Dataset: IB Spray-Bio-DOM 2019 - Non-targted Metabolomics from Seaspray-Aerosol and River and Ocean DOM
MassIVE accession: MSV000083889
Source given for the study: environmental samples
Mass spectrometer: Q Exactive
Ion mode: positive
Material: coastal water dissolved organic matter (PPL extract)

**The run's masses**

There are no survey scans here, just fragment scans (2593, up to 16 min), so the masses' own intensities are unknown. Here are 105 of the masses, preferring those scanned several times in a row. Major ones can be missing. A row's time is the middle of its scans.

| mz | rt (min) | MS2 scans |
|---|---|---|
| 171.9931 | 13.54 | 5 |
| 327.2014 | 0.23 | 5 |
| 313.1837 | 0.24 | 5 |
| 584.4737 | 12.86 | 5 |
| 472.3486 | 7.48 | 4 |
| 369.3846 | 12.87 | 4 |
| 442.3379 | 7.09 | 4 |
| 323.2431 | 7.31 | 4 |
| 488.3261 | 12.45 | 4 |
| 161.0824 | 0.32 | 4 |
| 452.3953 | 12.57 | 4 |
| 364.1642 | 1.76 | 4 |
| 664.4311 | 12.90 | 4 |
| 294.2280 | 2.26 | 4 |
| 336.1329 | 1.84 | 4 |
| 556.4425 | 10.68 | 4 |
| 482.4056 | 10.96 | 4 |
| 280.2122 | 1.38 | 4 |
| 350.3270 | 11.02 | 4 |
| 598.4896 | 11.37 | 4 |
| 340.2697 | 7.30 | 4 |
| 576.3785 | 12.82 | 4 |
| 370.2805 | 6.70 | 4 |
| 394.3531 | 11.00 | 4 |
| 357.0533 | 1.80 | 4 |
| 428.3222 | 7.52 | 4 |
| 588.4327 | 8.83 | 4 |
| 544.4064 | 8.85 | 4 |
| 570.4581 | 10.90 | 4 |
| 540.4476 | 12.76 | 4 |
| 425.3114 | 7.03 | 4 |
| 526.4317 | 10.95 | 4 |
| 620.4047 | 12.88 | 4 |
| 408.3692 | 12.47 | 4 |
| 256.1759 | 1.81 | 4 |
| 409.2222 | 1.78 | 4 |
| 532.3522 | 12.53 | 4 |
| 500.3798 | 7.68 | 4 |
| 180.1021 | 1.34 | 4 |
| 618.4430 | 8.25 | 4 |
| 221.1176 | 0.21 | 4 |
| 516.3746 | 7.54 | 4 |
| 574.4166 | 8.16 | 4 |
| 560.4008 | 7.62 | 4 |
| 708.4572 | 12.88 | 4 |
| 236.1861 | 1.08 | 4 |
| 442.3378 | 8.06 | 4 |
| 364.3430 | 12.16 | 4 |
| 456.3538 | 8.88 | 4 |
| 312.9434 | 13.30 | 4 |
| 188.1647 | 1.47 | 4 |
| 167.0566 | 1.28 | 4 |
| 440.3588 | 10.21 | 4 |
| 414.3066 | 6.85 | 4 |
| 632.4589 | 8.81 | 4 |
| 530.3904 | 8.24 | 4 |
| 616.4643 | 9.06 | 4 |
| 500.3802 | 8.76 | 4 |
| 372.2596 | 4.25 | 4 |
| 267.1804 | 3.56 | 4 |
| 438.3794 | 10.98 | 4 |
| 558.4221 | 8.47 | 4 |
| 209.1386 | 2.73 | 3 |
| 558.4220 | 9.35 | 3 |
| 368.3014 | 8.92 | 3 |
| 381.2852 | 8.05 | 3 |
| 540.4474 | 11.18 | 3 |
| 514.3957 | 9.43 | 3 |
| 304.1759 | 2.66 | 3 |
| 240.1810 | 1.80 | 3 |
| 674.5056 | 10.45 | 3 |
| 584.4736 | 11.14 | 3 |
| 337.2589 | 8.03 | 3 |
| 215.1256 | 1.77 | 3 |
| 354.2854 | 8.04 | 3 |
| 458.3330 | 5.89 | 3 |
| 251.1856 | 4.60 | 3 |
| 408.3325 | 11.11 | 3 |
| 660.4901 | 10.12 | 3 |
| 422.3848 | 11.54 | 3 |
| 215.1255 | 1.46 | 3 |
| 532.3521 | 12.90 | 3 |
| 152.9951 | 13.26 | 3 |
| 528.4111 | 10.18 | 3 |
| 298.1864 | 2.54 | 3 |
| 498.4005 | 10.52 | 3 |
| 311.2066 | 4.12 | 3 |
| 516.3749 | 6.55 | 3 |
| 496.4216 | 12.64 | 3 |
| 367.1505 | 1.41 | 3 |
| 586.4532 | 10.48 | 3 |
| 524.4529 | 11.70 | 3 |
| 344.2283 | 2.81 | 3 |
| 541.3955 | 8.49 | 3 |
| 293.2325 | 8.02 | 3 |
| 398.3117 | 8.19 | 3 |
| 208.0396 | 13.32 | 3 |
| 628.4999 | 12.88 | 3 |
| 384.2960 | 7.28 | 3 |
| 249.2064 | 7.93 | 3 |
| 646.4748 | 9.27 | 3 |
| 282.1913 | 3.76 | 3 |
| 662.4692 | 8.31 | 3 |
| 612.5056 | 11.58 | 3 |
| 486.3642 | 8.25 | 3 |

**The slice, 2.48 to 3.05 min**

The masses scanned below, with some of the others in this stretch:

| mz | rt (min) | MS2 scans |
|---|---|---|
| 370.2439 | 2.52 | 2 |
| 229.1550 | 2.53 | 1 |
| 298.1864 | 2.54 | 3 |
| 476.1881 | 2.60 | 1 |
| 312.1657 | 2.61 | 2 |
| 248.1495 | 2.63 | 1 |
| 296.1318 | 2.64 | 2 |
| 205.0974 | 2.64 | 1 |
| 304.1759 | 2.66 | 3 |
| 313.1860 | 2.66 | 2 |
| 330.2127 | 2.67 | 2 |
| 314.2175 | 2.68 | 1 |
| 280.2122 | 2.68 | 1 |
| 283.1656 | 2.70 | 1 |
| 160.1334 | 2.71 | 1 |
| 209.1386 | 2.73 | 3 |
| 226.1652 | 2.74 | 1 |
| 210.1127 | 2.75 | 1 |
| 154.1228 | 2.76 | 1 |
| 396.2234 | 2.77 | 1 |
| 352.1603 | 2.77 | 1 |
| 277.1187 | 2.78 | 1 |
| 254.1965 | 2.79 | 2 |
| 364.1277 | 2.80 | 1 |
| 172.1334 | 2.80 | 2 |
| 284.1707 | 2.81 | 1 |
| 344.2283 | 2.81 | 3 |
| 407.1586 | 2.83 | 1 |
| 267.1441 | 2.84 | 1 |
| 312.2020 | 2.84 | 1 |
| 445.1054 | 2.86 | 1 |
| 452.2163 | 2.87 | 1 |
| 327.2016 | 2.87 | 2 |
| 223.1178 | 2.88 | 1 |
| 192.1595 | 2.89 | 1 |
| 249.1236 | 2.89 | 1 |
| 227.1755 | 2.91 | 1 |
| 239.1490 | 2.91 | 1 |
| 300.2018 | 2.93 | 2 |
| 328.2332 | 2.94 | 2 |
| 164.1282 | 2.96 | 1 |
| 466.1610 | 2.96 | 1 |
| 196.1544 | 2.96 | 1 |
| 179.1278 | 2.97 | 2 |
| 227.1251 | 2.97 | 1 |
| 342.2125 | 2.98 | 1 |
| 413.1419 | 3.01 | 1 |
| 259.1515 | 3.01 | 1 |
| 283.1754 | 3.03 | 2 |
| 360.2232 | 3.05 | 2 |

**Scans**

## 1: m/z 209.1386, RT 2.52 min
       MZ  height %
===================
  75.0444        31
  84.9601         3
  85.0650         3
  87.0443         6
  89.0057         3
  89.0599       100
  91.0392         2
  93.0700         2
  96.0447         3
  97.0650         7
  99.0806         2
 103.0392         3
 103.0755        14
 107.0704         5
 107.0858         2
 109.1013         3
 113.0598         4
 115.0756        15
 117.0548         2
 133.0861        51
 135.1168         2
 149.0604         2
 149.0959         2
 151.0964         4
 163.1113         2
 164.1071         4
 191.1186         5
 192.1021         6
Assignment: Likely formula C9H20O5 ([M+H]+, ion C9H21O5+).
Peak assignments: 75.0444: C3H7O2+; 87.0443: C4H7O2+; 89.0599: C4H9O2+; 97.0650: C6H9O+; 103.0755: C5H11O2+; 107.0704: C4H11O3+; 115.0756: C6H11O2+; 151.0964: C6H15O4+ (C3H6O lost)

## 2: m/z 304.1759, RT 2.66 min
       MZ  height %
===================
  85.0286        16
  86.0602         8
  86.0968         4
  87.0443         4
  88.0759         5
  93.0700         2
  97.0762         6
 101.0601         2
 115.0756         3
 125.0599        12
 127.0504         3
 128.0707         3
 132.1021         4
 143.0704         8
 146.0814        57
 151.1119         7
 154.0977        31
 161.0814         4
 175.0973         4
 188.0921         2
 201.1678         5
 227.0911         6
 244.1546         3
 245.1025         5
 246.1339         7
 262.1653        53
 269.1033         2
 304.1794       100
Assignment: Mass differences fit C2H2O to 262.1653. Fragments with one fitting formula: 161.0814 C7H13O4+, 154.0977 C7H12N3O+, 151.1119 C10H15O+, 146.0814 C6H12NO3+, 143.0704 C7H11O3+, 132.1021 C6H14NO2+, 128.0707 C6H10NO2+, 125.0599 C7H9O2+, 115.0756 C6H11O2+, 97.0762 C5H9N2+, 88.0759 C4H10NO+, 87.0443 C4H7O2+, 86.0968 C5H12N+, 86.0602 C4H8NO+, 85.0286 C4H5O2+.

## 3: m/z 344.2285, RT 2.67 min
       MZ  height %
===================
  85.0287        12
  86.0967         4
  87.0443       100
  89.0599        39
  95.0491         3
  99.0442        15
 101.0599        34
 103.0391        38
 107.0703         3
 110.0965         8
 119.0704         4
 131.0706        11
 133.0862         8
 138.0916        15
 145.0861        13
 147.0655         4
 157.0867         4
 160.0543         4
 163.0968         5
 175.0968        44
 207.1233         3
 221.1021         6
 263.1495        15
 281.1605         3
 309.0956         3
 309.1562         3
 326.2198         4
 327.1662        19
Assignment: Tentatively heptaethylene glycol, OCCOCCOCCOCCOCCOCCOCCO or a related isomer (C14H30O8, [M+NH4]+).
Peak assignments: 85.0287: C4H5O2+; 87.0443: C4H7O2+; 89.0599: C4H9O2+; 99.0442: C5H7O2+; 101.0599: C5H9O2+; 103.0391: C4H7O3+; 131.0706: C6H11O3+; 145.0861: C7H13O3+; 147.0655: C6H11O4+; 163.0968: C7H15O4+; 175.0968: C8H15O4+; 263.1495: C12H23O6+
Structure candidates for C14H30O8 [M+NH4]+, most likely first: heptaethylene glycol, OCCOCCOCCOCCOCCOCCOCCO: 0.25; other: 0.75

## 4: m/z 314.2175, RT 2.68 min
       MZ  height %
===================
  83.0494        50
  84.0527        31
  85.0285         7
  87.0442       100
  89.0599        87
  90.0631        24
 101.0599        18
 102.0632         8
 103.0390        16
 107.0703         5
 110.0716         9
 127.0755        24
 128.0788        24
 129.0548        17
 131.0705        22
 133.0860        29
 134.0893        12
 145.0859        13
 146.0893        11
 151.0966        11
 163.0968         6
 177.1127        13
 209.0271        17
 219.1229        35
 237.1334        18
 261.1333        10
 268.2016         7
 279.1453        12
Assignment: Best ion formula, uncertain: C13H32NO7+. This ion alone may not settle the call.
Peak assignments: 83.0494: C5H7O+; 85.0285: C4H5O2+; 87.0442: C4H7O2+; 89.0599: C4H9O2+; 101.0599: C5H9O2+; 103.0390: C4H7O3+; 107.0703: C4H11O3+; 127.0755: C7H11O2+; 129.0548: C6H9O3+; 131.0705: C6H11O3+; 145.0859: C7H13O3+; 151.0966: C6H15O4+; 163.0968: C7H15O4+; 219.1229: C10H19O5+; 237.1334: C10H21O6+

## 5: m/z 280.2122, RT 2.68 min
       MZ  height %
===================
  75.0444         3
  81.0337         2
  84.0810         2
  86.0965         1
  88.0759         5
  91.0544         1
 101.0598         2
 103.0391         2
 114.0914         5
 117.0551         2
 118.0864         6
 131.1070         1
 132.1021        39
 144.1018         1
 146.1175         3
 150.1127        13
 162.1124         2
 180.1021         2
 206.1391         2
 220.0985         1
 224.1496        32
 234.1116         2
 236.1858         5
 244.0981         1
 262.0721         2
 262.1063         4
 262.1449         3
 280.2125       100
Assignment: Likely formula C13H29NO5 ([M+H]+, ion C13H30NO5+).
Peak assignments: 75.0444: C3H7O2+; 81.0337: C5H5O+; 88.0759: C4H10NO+; 101.0598: C5H9O2+; 114.0914: C6H12NO+; 117.0551: C5H9O3+; 118.0864: C5H12NO2+; 132.1021: C6H14NO2+; 146.1175: C7H16NO2+; 150.1127: C6H16NO3+; 162.1124: C7H16NO3+; 206.1391: C9H20NO4+ (C4H10O lost); 224.1496: C9H22NO5+ (C4H8 lost); 236.1858: C11H26NO4+ (C2H4O lost); 280.2125: C13H30NO5+ (precursor)

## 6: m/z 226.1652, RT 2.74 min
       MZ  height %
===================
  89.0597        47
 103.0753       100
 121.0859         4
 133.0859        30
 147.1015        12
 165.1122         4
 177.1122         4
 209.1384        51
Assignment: This mass peaks at the same time as that of scan 1, and the two masses fit one molecule, C9H20O5, as [M+H]+ there and [M+NH4]+ here. [M+NH4]+ of C9H20O5, probably COCCOCCOCCOCCO. Class: Organooxygen compounds.
Peak assignments: 89.0597: C4H9O2+; 103.0753: C5H11O2+; 147.1015: C7H15O3+; 165.1122: C7H17O4+ (C2H7NO lost); 209.1384: C9H21O5+ (NH3 lost)
Structure candidates for C9H20O5 [M+NH4]+, most likely first: COCCOCCOCCOCCO: 0.81; other: 0.19

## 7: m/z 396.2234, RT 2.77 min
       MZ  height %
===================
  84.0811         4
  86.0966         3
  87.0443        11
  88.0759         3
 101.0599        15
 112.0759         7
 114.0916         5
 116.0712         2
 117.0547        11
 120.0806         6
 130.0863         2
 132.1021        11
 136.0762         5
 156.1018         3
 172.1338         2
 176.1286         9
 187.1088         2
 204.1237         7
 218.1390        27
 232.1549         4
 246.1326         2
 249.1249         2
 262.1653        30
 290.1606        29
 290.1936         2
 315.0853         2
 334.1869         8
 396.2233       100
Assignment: Best ion formula, uncertain: C17H34NO9+.
Peak assignments: 84.0811: C5H10N+; 86.0966: C5H12N+; 87.0443: C4H7O2+; 88.0759: C4H10NO+; 101.0599: C5H9O2+; 112.0759: C6H10NO+; 114.0916: C6H12NO+; 116.0712: C5H10NO2+; 117.0547: C5H9O3+; 120.0806: C8H10N+; 130.0863: C6H12NO2+; 132.1021: C6H14NO2+; 136.0762: C8H10NO+; 156.1018: C8H14NO2+; 172.1338: C9H18NO2+; 176.1286: C8H18NO3+; 204.1237: C9H18NO4+; 218.1390: C10H20NO4+; 232.1549: C11H22NO4+; 262.1653: C12H24NO5+; 290.1606: C13H24NO6+; 334.1869: C15H28NO7+ (C2H6O2 lost); 396.2233: C17H34NO9+ (precursor)

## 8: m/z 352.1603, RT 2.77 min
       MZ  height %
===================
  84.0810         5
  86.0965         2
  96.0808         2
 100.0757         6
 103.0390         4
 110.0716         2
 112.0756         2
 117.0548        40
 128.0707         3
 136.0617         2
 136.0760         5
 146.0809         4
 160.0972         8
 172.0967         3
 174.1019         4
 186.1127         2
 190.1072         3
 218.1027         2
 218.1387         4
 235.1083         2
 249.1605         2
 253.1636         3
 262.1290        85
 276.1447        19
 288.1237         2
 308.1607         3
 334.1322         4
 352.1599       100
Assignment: Likely formula C14H25NO9 ([M+H]+, ion C14H26NO9+). Class: Carboxylic acids and derivatives. A better scan would help confirm this.
Peak assignments: 84.0810: C5H10N+; 100.0757: C5H10NO+; 103.0390: C4H7O3+; 117.0548: C5H9O3+; 136.0760: C8H10NO+; 146.0809: C6H12NO3+; 160.0972: C7H14NO3+; 172.0967: C8H14NO3+; 218.1387: C10H20NO4+; 262.1290: C11H20NO6+ (C3H6O3 lost); 276.1447: C12H22NO6+ (C2H4O3 lost); 352.1599: C14H26NO9+ (precursor)

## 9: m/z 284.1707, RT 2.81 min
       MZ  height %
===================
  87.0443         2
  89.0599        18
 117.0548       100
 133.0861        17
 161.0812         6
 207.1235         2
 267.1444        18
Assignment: Tentatively COC(=O)COCCOCCOCCOCCO (C11H22O7, [M+NH4]+). Class: Carboxylic acids and derivatives.
Peak assignments: 89.0599: C4H9O2+; 117.0548: C5H9O3+; 267.1444: C11H23O7+ (NH3 lost)
Structure candidates for C11H22O7 [M+NH4]+, most likely first: COC(=O)COCCOCCOCCOCCO: 0.69; other: 0.31

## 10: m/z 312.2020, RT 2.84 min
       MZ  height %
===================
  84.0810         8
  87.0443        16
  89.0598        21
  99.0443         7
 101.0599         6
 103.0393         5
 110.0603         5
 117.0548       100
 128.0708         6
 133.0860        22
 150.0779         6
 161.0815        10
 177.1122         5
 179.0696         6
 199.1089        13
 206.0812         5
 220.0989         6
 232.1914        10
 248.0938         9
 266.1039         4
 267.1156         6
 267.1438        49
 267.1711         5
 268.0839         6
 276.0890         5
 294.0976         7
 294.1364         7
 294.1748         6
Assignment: Likely formula C13H26O7 ([M+NH4]+, ion C13H30NO7+).
Peak assignments: 87.0443: C4H7O2+; 89.0598: C4H9O2+; 99.0443: C5H7O2+; 101.0599: C5H9O2+; 103.0393: C4H7O3+; 117.0548: C5H9O3+; 161.0815: C7H13O4+; 177.1122: C8H17O4+; 232.1914: C12H26NO3+ (CH4O4 lost); 267.1438: C11H23O7+ (C2H7N lost)

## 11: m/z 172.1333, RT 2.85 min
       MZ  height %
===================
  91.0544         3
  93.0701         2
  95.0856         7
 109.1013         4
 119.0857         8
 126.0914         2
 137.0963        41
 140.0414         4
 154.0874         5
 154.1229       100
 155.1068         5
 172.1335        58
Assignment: Neutral formula C9H17NO2 ([M+H]+); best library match gabapentin, SMILES O=C(O)CC1(CN)CCCCC1. Class: Organic acids and derivatives / Carboxylic acids and derivatives.
Peak assignments: 91.0544: C7H7+; 93.0701: C7H9+; 95.0856: C7H11+ (C2H7NO2 lost); 109.1013: C8H13+ (CH5NO2 lost); 119.0857: C9H11+ (2 H2O + NH3 lost); 137.0963: C9H13O+ (H2O + NH3 lost); 154.1229: C9H16NO+ (H2O lost); 155.1068: C9H15O2+ (NH3 lost); 172.1335: C9H18NO2+ (precursor)

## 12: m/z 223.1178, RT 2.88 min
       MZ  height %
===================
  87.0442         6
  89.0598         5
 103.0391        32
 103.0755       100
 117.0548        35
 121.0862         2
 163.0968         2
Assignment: Likely formula C9H18O6 ([M+H]+, ion C9H19O6+). Class: Carboxylic acids and derivatives.
Peak assignments: 87.0442: C4H7O2+; 89.0598: C4H9O2+; 103.0391: C4H7O3+; 103.0755: C5H11O2+; 117.0548: C5H9O3+

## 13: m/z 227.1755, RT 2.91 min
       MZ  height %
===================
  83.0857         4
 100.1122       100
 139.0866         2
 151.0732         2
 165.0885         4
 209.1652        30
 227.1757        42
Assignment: Ion formula C12H23N2O2+; adduct and structure open.
Peak assignments: 83.0857: C6H11+; 100.1122: C6H14N+; 209.1652: C12H21N2O+ (H2O lost); 227.1757: C12H23N2O2+ (precursor)

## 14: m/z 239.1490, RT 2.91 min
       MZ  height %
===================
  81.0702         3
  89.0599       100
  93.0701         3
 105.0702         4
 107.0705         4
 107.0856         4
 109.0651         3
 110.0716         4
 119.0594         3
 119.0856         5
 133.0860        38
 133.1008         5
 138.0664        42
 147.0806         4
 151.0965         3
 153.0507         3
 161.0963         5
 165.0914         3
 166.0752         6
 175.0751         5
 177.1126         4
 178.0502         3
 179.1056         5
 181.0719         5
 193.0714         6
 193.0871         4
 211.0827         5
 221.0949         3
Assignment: Likely formula C10H22O6 ([M+H]+, ion C10H23O6+).
Peak assignments: 89.0599: C4H9O2+; 119.0856: C9H11+; 181.0719: C6H13O6+ (C4H10 lost)
Structure candidates for C10H22O6 [M+H]+, most likely first: pentaethylene glycol, OCCOCCOCCOCCOCCO: 0.43; other: 0.57

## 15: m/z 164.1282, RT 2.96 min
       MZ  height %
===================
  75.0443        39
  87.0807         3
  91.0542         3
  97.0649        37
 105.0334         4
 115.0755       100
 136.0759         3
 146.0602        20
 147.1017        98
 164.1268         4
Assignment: Likely formula C7H14O3 ([M+NH4]+, ion C7H18NO3+).
Peak assignments: 75.0443: C3H7O2+ (C4H11NO lost); 97.0649: C6H9O+; 115.0755: C6H11O2+; 147.1017: C7H15O3+ (NH3 lost); 164.1268: C7H18NO3+ (precursor)
Structure candidates for C7H14O3 [M+NH4]+, most likely first: 4,4-dimethoxy-3-methylbutan-2-one, COC(OC)C(C)C(C)=O: 0.19; other: 0.81

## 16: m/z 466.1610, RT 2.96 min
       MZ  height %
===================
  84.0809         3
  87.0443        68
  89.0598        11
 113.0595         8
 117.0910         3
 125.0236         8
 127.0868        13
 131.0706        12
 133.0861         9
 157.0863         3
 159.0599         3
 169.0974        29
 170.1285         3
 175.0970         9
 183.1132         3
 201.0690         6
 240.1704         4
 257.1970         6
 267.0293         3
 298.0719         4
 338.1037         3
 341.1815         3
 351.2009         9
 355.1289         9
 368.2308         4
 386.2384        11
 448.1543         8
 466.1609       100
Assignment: Tentative formulas, best first: C24H24N3O7+ 0.60. The first would be C24H23N3O7 as [M+H]+. Under C24H24N3O7+: fragment formulas: 355.1289 C19H19N2O5+, 338.1037 C19H16NO5+, 298.0719 C16H12NO5+, 183.1132 C9H15N2O2+, 175.0970 C8H15O4+, 170.1285 C8H16N3O+, 169.0974 C8H13N2O2+, 157.0863 C8H13O3+, 131.0706 C6H11O3+, 127.0868 C6H11N2O+, 125.0236 C6H5O3+, 117.0910 C6H13O2+, 113.0595 C6H9O2+, 87.0443 C4H7O2+, 84.0809 C5H10N+.

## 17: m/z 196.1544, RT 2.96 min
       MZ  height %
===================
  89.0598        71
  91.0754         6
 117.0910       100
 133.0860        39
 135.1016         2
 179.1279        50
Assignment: [M+NH4]+ of C8H18O4, probably 2-[2-(2-Ethoxyethoxy)ethoxy]ethanol, CCOCCOCCOCCO. Class: Organooxygen compounds.
Peak assignments: 89.0598: C4H9O2+; 91.0754: C4H11O2+; 117.0910: C6H13O2+; 179.1279: C8H19O4+ (NH3 lost)
Structure candidates for C8H18O4 [M+NH4]+, most likely first: 2-[2-(2-Ethoxyethoxy)ethoxy]ethanol, CCOCCOCCOCCO: 0.74; other: 0.26

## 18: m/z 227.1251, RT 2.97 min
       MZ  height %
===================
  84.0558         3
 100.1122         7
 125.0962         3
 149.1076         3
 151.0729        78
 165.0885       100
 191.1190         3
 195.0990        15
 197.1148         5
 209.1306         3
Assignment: Mass differences fit CH4O to 195.0990.

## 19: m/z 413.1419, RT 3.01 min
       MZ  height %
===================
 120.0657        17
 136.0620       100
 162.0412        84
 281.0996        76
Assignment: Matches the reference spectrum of N6-Threonylcarbamoyladenosine. Formula C15H20N6O8, ion [M+H]+, structure c12ncnc(NC(=O)NC(C(=O)O)C(C)O)c1ncn2C1OC(CO)C(O)C1O. Compound class: Nucleosides, nucleotides, and analogues > Purine nucleosides.
Peak assignments: 120.0657: C4H10NO3+; 136.0620: C5H6N5+ protonated adenine; 162.0412: C6H4N5O+; 281.0996: C10H13N6O4+

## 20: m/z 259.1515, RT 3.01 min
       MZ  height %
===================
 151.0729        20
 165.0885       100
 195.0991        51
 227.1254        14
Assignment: Likely formula C9H18N6O3 ([M+H]+, ion C9H19N6O3+). Class: Triazines.
Peak assignments: 165.0885: C6H9N6+; 195.0991: C7H11N6O+; 227.1254: C8H15N6O2+ (CH4O lost)
Structure candidates for C9H18N6O3 [M+H]+, most likely first: COCNc1nc(NCOC)nc(NCOC)n1: 0.45; COCNc1nc(N)nc(N(COC)COC)n1: 0.24; other: 0.31

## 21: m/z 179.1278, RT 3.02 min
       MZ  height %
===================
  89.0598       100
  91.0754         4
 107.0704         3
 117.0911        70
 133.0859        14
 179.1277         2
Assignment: Elutes with scan 17, and together they fit one molecule, C8H18O4, as [M+NH4]+ there and [M+H]+ here. The ion is then C8H19O4+.
Peak assignments: 89.0598: C4H9O2+ (C4H10O2 lost); 117.0911: C6H13O2+ (C2H6O2 lost); 179.1277: C8H19O4+ (precursor)

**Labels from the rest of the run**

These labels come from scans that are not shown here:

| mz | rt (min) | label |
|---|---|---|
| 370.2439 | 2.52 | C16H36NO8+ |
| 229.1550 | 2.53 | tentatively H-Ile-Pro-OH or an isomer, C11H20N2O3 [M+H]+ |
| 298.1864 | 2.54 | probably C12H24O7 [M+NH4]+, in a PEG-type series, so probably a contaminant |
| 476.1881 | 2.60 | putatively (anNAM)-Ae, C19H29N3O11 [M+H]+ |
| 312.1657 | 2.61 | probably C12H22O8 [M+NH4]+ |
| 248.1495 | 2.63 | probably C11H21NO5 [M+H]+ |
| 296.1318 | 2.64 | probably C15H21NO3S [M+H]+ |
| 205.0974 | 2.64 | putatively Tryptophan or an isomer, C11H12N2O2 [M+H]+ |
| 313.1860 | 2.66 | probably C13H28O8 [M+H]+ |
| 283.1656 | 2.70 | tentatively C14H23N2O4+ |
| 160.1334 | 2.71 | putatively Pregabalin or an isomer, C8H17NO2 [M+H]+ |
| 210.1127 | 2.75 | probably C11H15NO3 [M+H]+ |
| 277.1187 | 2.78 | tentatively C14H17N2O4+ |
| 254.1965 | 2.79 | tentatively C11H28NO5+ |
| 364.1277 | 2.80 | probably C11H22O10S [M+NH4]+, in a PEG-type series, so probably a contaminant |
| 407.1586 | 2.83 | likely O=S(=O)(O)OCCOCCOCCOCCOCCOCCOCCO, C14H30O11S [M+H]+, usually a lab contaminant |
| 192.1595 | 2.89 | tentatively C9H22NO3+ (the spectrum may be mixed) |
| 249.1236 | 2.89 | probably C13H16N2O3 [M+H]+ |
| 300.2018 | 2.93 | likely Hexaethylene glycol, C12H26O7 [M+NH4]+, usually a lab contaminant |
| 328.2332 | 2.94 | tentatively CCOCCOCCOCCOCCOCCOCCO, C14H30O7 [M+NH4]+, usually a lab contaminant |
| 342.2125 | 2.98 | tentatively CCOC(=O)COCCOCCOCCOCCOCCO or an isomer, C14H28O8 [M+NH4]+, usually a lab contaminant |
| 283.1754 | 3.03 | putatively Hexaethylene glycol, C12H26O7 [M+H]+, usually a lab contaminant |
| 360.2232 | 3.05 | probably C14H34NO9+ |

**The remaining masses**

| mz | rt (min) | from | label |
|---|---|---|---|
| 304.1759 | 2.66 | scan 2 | unknown |
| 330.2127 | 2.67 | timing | probably [M+NH4]+ of the molecule that gives 313.1860 (C13H28O8) |
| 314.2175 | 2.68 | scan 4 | tentatively C13H32NO7+, in a PEG-type series, so probably a contaminant |
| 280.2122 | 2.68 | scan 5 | probably C13H29NO5 [M+H]+ |
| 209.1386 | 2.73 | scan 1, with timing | probably [M+H]+ of the molecule that gives 226.1652 (likely COCCOCCOCCOCCO), usually a lab contaminant |
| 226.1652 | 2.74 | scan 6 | likely COCCOCCOCCOCCO, C9H20O5 [M+NH4]+, usually a lab contaminant |
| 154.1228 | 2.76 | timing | probably [M+H-H2O]+ of the molecule that gives 172.1334 (putatively gabapentin) |
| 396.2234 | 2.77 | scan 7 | tentatively C17H34NO9+ |
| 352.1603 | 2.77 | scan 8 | probably C14H25NO9 [M+H]+ |
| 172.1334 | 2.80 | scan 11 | putatively gabapentin, C9H17NO2 [M+H]+ |
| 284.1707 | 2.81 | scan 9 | tentatively COC(=O)COCCOCCOCCOCCO, C11H22O7 [M+NH4]+, usually a lab contaminant |
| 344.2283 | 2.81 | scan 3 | tentatively heptaethylene glycol or an isomer, C14H30O8 [M+NH4]+, usually a lab contaminant |
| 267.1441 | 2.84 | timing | probably [M+H]+ of the molecule that gives 284.1707 (tentatively COC(=O)COCCOCCOCCOCCO), usually a lab contaminant |
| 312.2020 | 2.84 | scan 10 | probably C13H26O7 [M+NH4]+ |
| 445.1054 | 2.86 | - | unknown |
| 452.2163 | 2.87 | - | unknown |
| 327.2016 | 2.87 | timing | probably [M+H]+ of the molecule that gives 344.2283 (tentatively heptaethylene glycol or an isomer), usually a lab contaminant |
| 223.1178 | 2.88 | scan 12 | probably C9H18O6 [M+H]+ |
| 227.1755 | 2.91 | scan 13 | C12H23N2O2+ |
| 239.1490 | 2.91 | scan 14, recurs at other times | probably C10H22O6 [M+H]+ (perhaps background, or a peak's tail) |
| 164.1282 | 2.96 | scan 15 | probably C7H14O3 [M+NH4]+ |
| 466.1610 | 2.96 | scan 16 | unknown |
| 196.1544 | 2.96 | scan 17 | likely 2-[2-(2-Ethoxyethoxy)ethoxy]ethanol, C8H18O4 [M+NH4]+, usually a lab contaminant |
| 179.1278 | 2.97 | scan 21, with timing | probably [M+H]+ of the molecule that gives 196.1544 (likely 2-[2-(2-Ethoxyethoxy)ethoxy]ethanol), usually a lab contaminant |
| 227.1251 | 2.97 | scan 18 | unknown |
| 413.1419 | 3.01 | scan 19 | putatively N6-Threonylcarbamoyladenosine, C15H20N6O8 [M+H]+ |
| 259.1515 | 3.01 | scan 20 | probably C9H18N6O3 [M+H]+ |

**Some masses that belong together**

- At 2.66 min, 2 masses probably come from one molecule, C13H28O8: 313.1860 [M+H]+ and 330.2127 [M+NH4]+.
- At 2.74 min, 2 masses probably come from one molecule, likely COCCOCCOCCOCCO (C9H20O5), usually a lab contaminant: 226.1652 [M+NH4]+ and 209.1386 [M+H]+.
- At 2.80 min, 2 masses probably come from one molecule, putatively gabapentin (C9H17NO2): 172.1334 [M+H]+ and 154.1228 [M+H-H2O]+.
- At 2.81 min, 2 masses probably come from one molecule, tentatively COC(=O)COCCOCCOCCOCCO (C11H22O7), usually a lab contaminant: 284.1707 [M+NH4]+ and 267.1441 [M+H]+.
- At 2.81 min, 2 masses probably come from one molecule, tentatively heptaethylene glycol or an isomer (C14H30O8), usually a lab contaminant: 344.2283 [M+NH4]+ and 327.2016 [M+H]+.
- At 2.96 min, 2 masses probably come from one molecule, likely 2-[2-(2-Ethoxyethoxy)ethoxy]ethanol (C8H18O4), usually a lab contaminant: 196.1544 [M+NH4]+ and 179.1278 [M+H]+.